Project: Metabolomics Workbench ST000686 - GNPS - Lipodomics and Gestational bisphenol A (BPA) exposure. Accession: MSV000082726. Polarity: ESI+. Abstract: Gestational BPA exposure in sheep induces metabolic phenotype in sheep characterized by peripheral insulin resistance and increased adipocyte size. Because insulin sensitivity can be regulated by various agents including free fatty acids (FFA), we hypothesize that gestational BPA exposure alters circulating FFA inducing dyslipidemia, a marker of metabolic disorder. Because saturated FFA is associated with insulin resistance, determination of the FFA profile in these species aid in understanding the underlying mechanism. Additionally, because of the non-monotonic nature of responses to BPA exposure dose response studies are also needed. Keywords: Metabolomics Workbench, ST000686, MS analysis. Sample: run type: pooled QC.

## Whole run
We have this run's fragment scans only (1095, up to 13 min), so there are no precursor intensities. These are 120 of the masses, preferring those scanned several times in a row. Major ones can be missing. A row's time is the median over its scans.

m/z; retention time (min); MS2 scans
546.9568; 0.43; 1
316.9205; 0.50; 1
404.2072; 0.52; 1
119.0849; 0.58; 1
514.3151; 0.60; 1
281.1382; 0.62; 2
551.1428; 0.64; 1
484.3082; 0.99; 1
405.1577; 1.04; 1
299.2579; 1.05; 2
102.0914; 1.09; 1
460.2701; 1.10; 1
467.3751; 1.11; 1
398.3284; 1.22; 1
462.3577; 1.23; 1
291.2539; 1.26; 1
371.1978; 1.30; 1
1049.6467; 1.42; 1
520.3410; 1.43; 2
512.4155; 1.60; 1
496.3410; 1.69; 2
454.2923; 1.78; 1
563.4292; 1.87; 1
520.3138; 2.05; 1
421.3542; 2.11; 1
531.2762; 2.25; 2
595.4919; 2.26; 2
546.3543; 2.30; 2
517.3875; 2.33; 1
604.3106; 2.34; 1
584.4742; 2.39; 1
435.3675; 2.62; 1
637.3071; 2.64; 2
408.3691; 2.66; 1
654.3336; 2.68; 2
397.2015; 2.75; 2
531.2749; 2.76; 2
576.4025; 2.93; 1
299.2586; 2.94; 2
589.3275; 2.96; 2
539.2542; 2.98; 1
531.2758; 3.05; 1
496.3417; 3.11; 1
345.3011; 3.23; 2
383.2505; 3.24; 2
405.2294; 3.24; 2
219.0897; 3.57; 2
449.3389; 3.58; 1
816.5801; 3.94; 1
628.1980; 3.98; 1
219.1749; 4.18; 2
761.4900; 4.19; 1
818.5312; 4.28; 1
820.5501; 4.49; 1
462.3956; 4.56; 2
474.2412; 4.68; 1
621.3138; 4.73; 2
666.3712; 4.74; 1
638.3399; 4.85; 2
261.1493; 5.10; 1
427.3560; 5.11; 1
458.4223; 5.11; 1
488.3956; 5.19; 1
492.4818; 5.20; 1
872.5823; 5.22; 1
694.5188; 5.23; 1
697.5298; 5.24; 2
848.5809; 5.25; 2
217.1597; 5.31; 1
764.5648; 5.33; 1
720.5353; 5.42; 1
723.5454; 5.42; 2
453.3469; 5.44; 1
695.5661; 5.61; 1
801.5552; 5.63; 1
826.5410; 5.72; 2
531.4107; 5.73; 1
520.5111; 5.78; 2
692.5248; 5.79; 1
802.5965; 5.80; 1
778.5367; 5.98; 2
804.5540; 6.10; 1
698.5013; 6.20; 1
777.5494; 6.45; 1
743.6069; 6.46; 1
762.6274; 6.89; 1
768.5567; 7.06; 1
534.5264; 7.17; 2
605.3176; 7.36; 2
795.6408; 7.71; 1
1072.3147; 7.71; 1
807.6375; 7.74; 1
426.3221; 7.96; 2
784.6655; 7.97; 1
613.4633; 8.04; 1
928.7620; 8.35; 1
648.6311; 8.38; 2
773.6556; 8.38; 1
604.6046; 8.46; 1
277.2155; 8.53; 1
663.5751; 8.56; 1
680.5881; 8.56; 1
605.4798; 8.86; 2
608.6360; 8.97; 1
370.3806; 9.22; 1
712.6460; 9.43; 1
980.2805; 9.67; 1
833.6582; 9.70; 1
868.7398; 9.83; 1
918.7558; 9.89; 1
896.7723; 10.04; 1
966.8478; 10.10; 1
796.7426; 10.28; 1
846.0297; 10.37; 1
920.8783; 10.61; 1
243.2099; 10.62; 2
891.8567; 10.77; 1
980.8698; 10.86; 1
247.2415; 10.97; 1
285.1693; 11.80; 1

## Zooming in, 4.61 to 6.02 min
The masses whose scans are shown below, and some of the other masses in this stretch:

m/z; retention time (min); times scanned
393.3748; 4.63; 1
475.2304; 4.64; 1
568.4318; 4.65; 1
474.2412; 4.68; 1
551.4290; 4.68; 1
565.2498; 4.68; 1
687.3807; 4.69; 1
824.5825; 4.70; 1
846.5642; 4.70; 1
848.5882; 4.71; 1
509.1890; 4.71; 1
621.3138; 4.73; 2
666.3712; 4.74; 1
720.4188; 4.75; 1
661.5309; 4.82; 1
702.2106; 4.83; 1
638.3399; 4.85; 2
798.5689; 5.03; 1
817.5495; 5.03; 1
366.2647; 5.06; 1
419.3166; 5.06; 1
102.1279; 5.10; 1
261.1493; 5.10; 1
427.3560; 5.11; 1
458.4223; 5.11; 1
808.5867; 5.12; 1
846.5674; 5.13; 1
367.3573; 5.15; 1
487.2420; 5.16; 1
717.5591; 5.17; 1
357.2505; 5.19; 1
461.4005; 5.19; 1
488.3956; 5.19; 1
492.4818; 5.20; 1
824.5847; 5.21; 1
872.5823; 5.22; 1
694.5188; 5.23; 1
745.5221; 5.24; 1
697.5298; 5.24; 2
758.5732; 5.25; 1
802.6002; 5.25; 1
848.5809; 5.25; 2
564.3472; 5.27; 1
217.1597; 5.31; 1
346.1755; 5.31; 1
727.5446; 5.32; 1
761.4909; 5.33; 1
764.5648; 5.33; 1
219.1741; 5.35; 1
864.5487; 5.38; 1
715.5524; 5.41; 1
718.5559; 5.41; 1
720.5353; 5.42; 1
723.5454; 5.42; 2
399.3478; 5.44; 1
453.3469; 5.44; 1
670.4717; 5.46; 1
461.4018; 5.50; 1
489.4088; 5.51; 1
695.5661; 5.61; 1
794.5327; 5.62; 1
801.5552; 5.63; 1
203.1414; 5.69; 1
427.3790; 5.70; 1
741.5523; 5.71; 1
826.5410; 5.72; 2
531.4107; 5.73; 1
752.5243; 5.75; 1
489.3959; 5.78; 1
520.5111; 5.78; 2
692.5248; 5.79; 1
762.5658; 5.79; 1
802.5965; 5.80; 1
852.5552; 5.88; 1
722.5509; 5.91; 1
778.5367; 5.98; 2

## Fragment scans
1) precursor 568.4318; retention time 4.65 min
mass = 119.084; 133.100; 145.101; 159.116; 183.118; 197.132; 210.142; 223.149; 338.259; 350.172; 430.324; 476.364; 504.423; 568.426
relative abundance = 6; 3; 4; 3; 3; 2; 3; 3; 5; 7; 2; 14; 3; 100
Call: Fragments with one fitting formula: 145.101 C11H13+. Formula: undetermined. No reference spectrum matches.

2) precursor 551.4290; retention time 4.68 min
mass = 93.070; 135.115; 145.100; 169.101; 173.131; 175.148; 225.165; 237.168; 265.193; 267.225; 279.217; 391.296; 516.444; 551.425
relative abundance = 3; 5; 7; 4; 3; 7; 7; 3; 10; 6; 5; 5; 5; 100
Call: Tentative composition C40H55O+. A better scan would help confirm this.

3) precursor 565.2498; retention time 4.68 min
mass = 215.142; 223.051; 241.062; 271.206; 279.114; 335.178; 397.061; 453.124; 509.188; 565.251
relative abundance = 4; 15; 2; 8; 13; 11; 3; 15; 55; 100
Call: Tentative composition C29H43O7P2+.
Assigned peaks: 215.142 C15H19O+; 223.051 C11H12O3P+; 271.206 C19H27O+; 279.114 C15H20O3P+; 397.061 C17H19O7P2+; 453.124 C21H27O7P2+; 509.188 C25H35O7P2+ (C4H8 lost); 565.251 C29H43O7P2+ precursor

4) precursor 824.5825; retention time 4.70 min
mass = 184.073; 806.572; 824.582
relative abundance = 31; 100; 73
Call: A weak lead: PC O-38:6;O2, C46H82NO9P, [M+H]+.
Assigned peaks: 184.073 C5H15NO4P+; 806.572 C46H81NO8P+ (H2O lost); 824.582 C46H83NO9P+ precursor

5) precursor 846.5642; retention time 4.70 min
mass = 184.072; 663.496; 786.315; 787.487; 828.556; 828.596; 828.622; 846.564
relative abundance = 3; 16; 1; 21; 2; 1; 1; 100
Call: Comes out with scan 4, and the two masses fit one molecule, C46H82NO9P, as [M+H]+ there and [M+Na]+ here. [M+Na]+ of PC 38:5;O, C46H82NO9P.
Assigned peaks: 787.487 C43H73NaO9P+ (C3H9N lost); 846.564 C46H82NNaO9P+ precursor

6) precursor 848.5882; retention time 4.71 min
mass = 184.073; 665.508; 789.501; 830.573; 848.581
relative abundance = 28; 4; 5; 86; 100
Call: Likely the lipid PC 40:7;O (C48H82NO9P, [M+H]+).
Assigned peaks: 184.073 C5H15NO4P+; 789.501 C45H74O9P+ (C3H9N lost); 830.573 C48H81NO8P+ (H2O lost); 848.581 C48H83NO9P+ precursor

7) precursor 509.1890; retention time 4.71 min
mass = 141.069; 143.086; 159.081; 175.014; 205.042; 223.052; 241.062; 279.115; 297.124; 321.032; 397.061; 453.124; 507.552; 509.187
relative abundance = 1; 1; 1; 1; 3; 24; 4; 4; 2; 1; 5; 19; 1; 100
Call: Likely metal adduct ion.

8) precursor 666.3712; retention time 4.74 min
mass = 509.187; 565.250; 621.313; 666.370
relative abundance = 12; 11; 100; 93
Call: Mass differences fit C2H7N to 621.313. Candidate ion formulas, none certain: C31H56NO14+, score 0.42. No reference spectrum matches.

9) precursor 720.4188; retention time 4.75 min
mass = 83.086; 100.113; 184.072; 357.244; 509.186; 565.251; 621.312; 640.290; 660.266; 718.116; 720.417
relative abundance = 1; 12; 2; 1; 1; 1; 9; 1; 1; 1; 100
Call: Fragments with one fitting formula: 100.113 C6H14N+, 83.086 C6H11+. Candidate ion formulas, none certain: C35H62NO14+, score 0.18. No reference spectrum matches.

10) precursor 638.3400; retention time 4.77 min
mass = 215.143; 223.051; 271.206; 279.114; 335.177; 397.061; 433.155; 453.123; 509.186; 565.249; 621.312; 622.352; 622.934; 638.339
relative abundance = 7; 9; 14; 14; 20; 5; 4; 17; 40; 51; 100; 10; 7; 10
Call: Tentative composition C33H54NO7P2+.
Assigned peaks: 215.143 C15H19O+; 223.051 C11H12O3P+; 271.206 C19H27O+; 279.114 C15H20O3P+; 397.061 C17H19O7P2+; 453.123 C21H27O7P2+; 509.186 C25H35O7P2+; 565.249 C29H43O7P2+ (C4H11N lost); 621.312 C33H51O7P2+ (NH3 lost); 638.339 C33H54NO7P2+ precursor
Chance of each structure for C33H50O7P2 [M+NH4]+: 0.39 CC(C)(C)c1ccc(OP2OCC3(CO2)COP(=O)(Oc2ccc(C(C)(C)C)cc2C(C)(C)C)OC3)c(C(C)(C)C)c1; 0.61 something else

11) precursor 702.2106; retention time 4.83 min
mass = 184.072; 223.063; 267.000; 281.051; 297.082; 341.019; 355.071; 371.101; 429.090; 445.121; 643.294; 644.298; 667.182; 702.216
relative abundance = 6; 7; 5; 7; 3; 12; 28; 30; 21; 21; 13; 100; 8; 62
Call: Likely siloxane background ion.

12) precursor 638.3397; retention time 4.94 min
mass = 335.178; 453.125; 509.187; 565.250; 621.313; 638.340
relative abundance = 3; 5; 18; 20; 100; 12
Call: Tentative composition C33H54NO7P2+.
Assigned peaks: 453.125 C21H27O7P2+; 509.187 C25H35O7P2+; 565.250 C29H43O7P2+ (C4H11N lost); 621.313 C33H51O7P2+ (NH3 lost); 638.340 C33H54NO7P2+ precursor
Chance of each structure for C33H50O7P2 [M+NH4]+: 0.39 CC(C)(C)c1ccc(OP2OCC3(CO2)COP(=O)(Oc2ccc(C(C)(C)C)cc2C(C)(C)C)OC3)c(C(C)(C)C)c1; 0.61 something else

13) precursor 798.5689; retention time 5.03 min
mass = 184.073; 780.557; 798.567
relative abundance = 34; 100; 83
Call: Likely formula C44H80NO9P ([M+H]+, ion C44H81NO9P+). Class: Glycerophospholipids.
Assigned peaks: 184.073 C5H15NO4P+; 780.557 C44H79NO8P+ (H2O lost); 798.567 C44H81NO9P+ precursor

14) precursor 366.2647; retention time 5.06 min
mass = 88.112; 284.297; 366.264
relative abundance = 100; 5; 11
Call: Tentative composition C21H36NO4+.
Assigned peaks: 88.112 C5H14N+; 366.264 C21H36NO4+ precursor

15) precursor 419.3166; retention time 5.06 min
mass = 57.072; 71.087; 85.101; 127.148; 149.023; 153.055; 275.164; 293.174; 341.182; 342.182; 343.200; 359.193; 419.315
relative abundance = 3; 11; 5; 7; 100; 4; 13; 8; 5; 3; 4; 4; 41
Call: [M+H]+ of C26H42O4; probably Diisononyl phthalate, CC(C)CCCCCCOC(=O)c1ccccc1C(=O)OCCCCCCC(C)C or a near isomer. Class: Benzene and substituted derivatives.
Assigned peaks: 85.101 C6H13+; 127.148 C9H19+; 149.023 C8H5O3+; 275.164 C17H23O3+; 293.174 C17H25O4+; 419.315 C26H43O4+ precursor

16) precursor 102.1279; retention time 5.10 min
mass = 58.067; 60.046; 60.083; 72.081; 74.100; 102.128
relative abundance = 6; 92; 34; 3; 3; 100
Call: Tentative composition C6H16N+.

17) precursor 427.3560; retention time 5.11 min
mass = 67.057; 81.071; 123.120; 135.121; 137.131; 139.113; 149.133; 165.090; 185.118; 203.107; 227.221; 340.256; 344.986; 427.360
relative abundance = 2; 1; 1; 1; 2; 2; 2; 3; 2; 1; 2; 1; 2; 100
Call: Fragments with one fitting formula: 149.133 C11H17+, 81.071 C6H9+. Formula: undetermined. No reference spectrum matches.

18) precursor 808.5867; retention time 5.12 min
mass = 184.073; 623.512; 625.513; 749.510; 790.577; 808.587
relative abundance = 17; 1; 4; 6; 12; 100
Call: Likely the lipid PC 38:5 (C46H82NO8P, [M+H]+). A better scan would help confirm this.
Assigned peaks: 184.073 C5H15NO4P+; 749.510 C43H74O8P+ (C3H9N lost); 790.577 C46H81NO7P+ (H2O lost); 808.587 C46H83NO8P+ precursor

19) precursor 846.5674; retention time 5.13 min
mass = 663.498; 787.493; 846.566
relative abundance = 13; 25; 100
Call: Tentative composition C46H82NNaO9P+. A better scan would help confirm this.

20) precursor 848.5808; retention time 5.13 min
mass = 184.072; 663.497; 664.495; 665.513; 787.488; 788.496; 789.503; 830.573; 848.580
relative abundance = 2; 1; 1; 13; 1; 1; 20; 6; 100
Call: Likely the lipid PC 38:4;O (C46H84NO9P, [M+Na]+).
Assigned peaks: 789.503 C43H75NaO9P+ (C3H9N lost); 848.580 C46H84NNaO9P+ precursor

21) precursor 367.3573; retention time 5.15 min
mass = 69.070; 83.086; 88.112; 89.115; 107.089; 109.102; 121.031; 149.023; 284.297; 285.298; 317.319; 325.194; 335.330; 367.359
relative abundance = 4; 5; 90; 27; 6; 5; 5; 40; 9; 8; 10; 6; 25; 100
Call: Mass differences fit CH4O to 335.330. Fragments with one fitting formula: 109.102 C8H13+, 88.112 C5H14N+, 83.086 C6H11+. Formula: undetermined. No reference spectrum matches.

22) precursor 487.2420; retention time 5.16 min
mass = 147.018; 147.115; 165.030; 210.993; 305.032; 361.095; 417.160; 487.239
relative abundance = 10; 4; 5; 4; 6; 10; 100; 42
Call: Likely formula C24H40O6P2 ([M+H]+, ion C24H41O6P2+).
Assigned peaks: 305.032 C11H15O6P2+; 361.095 C15H23O6P2+; 417.160 C19H31O6P2+ (C5H10 lost); 487.239 C24H41O6P2+ precursor
Chance of each structure for C24H40O6P2 [M+H]+: 0.20 CC(C)(C)COP1OCC2(CO1)COP(Oc1ccc(C(C)(C)C)cc1C(C)(C)C)OC2 (in silico); 0.80 something else

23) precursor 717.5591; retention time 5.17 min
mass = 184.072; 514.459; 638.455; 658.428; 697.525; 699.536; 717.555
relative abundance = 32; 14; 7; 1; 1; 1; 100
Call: Tentative composition C39H78N2O7P+.
Assigned peaks: 184.072 C5H15NO4P+; 717.555 C39H78N2O7P+ precursor

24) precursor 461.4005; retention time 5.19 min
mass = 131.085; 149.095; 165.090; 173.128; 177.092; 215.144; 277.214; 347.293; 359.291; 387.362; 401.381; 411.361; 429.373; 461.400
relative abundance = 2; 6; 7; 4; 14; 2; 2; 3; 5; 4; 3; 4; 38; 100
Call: Likely formula C30H52O3 ([M+H]+, ion C30H53O3+).
Assigned peaks: 131.085 C10H11+; 165.090 C10H13O2+; 177.092 C11H13O2+; 215.144 C15H19O+; 347.293 C23H39O2+; 387.362 C27H47O+ (C3H6O2 lost); 411.361 C29H47O+; 429.373 C29H49O2+ (CH4O lost); 461.400 C30H53O3+ precursor
Chance of each structure for C30H52O3 [M+H]+: 0.23 COC12OC(C)(CCCC(C)CCCC(C)CCCC(C)C)CCC1=C(C)C(=O)C(C)=C2C; 0.11 COCc1c(C)c(C)c(O)c2c1OC(C)(CCCC(C)CCCC(C)CCCC(C)C)CC2; 0.06 COCc1c(C)c2c(c(C)c1O)CCC(C)(CCCC(C)CCCC(C)CCCC(C)C)O2; 0.06 COC1Cc2c(C)c(O)c(C)c(C)c2OC1(C)CCCC(C)CCCC(C)CCCC(C)C; 0.06 COC(C)(CCCC(C)CCCC(C)CCCC(C)C)CCC1=C(C)C(=O)C(C)=C(C)C1=O; 0.48 something else

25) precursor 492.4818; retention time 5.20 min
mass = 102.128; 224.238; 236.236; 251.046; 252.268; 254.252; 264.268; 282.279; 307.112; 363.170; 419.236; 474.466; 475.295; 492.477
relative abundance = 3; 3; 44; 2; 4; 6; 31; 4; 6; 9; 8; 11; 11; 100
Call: Likely the lipid Cer 32:1;O2 (C32H63NO3, [M+H-H2O]+).
Assigned peaks: 102.128 C6H16N+; 236.236 C16H30N+; 252.268 C17H34N+; 264.268 C18H34N+; 282.279 C18H36NO+; 474.466 C32H60NO+ (H2O lost); 492.477 C32H62NO2+ precursor

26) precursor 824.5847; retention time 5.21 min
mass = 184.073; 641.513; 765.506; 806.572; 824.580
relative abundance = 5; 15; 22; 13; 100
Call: A weak lead: PC 38:5;O, C46H82NO9P, [M+H]+.
Assigned peaks: 184.073 C5H15NO4P+; 765.506 C43H74O9P+ (C3H9N lost); 806.572 C46H81NO8P+ (H2O lost); 824.580 C46H83NO9P+ precursor

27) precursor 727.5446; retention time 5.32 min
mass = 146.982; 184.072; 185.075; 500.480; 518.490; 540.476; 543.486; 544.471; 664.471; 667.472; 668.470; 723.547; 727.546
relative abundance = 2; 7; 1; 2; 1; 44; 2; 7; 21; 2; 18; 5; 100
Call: Mass differences fit C3H9N to 668.470. Candidate ion formulas, none certain: C38H76N2NaO9+, score 0.18. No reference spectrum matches.

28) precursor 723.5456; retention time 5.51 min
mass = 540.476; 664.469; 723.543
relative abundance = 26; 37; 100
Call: A weak lead: SM 34:2;O2, C39H77N2O6P, [M+Na]+.
Assigned peaks: 664.469 C36H68NNaO6P+ (C3H9N lost); 723.543 C39H77N2NaO6P+ precursor

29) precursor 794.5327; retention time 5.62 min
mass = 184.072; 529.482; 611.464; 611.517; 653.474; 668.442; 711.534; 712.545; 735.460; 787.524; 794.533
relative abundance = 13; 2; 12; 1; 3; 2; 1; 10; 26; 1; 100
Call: Likely formula C42H78NO9P ([M+Na]+, ion C42H78NNaO9P+).
Assigned peaks: 529.482 C32H65O5+; 735.460 C39H69NaO9P+ (C3H9N lost); 794.533 C42H78NNaO9P+ precursor

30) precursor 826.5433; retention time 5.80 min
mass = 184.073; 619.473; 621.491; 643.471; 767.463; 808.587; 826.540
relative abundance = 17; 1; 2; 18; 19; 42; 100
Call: Tentative composition C46H78NNaO8P+. A better scan would help confirm this.
Assigned peaks: 767.463 C43H69NaO8P+ (C3H9N lost); 826.540 C46H78NNaO8P+ precursor

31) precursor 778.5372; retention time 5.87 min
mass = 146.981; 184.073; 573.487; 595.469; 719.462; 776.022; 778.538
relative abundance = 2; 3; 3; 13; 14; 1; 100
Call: Tentative composition C42H78NNaO8P+. Class: Glycerophospholipids.
Assigned peaks: 146.981 C2H5NaO4P+; 719.462 C39H69NaO8P+ (C3H9N lost); 778.538 C42H78NNaO8P+ precursor

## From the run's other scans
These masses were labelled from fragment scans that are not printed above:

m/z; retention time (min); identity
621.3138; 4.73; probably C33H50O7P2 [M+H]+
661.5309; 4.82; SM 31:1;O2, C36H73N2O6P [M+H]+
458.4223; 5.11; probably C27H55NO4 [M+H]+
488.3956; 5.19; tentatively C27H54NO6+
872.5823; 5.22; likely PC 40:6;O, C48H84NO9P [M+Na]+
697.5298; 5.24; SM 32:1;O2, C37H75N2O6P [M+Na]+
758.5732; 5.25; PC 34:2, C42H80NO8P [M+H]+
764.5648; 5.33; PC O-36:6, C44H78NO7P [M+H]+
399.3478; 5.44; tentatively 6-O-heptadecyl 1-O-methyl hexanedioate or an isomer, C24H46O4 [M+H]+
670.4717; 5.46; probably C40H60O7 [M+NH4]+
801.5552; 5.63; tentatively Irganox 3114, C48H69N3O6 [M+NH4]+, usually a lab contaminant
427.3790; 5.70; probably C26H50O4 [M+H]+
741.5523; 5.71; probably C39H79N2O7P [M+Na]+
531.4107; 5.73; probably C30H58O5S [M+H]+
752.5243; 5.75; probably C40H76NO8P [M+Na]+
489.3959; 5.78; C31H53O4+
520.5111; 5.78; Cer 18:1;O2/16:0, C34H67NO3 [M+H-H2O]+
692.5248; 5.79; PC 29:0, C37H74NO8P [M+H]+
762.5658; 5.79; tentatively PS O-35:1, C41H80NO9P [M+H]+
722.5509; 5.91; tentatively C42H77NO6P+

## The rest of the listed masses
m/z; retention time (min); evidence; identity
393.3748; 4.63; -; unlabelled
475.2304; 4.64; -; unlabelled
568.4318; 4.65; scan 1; unlabelled
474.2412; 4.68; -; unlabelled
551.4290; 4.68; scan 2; tentatively C40H55O+
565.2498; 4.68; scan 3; tentatively C29H43O7P2+
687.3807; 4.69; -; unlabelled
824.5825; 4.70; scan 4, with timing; probably [M+H]+ of the molecule that gives 846.5642 (PC 38:5;O)
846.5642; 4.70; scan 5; PC 38:5;O, C46H82NO9P [M+Na]+
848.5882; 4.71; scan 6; likely PC 40:7;O, C48H82NO9P [M+H]+
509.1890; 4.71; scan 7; probably a metal adduct ion
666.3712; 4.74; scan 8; unlabelled
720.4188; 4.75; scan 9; unlabelled
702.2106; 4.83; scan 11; probably a siloxane background ion
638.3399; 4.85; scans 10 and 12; tentatively C33H54NO7P2+
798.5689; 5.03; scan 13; probably C44H80NO9P [M+H]+
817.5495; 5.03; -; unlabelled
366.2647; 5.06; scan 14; tentatively C21H36NO4+
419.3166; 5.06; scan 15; likely Diisononyl phthalate or an isomer, C26H42O4 [M+H]+, usually a lab contaminant
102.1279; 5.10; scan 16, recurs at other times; tentatively C6H16N+ (perhaps background, or a peak's tail)
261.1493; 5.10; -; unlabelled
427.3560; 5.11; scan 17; unlabelled
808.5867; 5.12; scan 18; likely PC 38:5, C46H82NO8P [M+H]+
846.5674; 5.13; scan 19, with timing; probably [M+Na]+ of the molecule that gives 824.5847 (tentatively PC 38:5;O)
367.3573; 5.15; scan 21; unlabelled
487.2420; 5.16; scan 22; probably C24H40O6P2 [M+H]+
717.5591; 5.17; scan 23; tentatively C39H78N2O7P+
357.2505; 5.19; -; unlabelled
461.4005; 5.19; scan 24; probably C30H52O3 [M+H]+
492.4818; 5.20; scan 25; likely Cer 32:1;O2, C32H63NO3 [M+H-H2O]+
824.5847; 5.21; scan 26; tentatively PC 38:5;O, C46H82NO9P [M+H]+
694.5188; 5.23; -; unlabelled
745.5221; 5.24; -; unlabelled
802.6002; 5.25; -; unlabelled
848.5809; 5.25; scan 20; likely PC 38:4;O, C46H84NO9P [M+Na]+
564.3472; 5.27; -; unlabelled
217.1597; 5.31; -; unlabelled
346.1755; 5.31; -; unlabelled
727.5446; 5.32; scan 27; unlabelled
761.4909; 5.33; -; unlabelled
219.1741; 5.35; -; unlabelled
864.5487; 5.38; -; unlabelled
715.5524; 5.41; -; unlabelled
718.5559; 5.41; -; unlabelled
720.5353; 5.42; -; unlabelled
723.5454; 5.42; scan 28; tentatively SM 34:2;O2, C39H77N2O6P [M+Na]+
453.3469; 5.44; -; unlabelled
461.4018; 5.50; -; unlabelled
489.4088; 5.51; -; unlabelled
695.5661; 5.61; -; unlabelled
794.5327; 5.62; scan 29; probably C42H78NO9P [M+Na]+
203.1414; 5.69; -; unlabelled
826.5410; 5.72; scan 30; tentatively C46H78NNaO8P+
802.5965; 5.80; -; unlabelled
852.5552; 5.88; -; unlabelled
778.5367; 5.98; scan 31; tentatively C42H78NNaO8P+

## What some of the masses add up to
- At 4.70 min, 2 masses probably come from one molecule, PC 38:5;O (C46H82NO9P): 846.5642 [M+Na]+ and 824.5825 [M+H]+.
- At 5.21 min, 2 masses probably come from one molecule, tentatively PC 38:5;O (C46H82NO9P): 824.5847 [M+H]+ and 846.5674 [M+Na]+.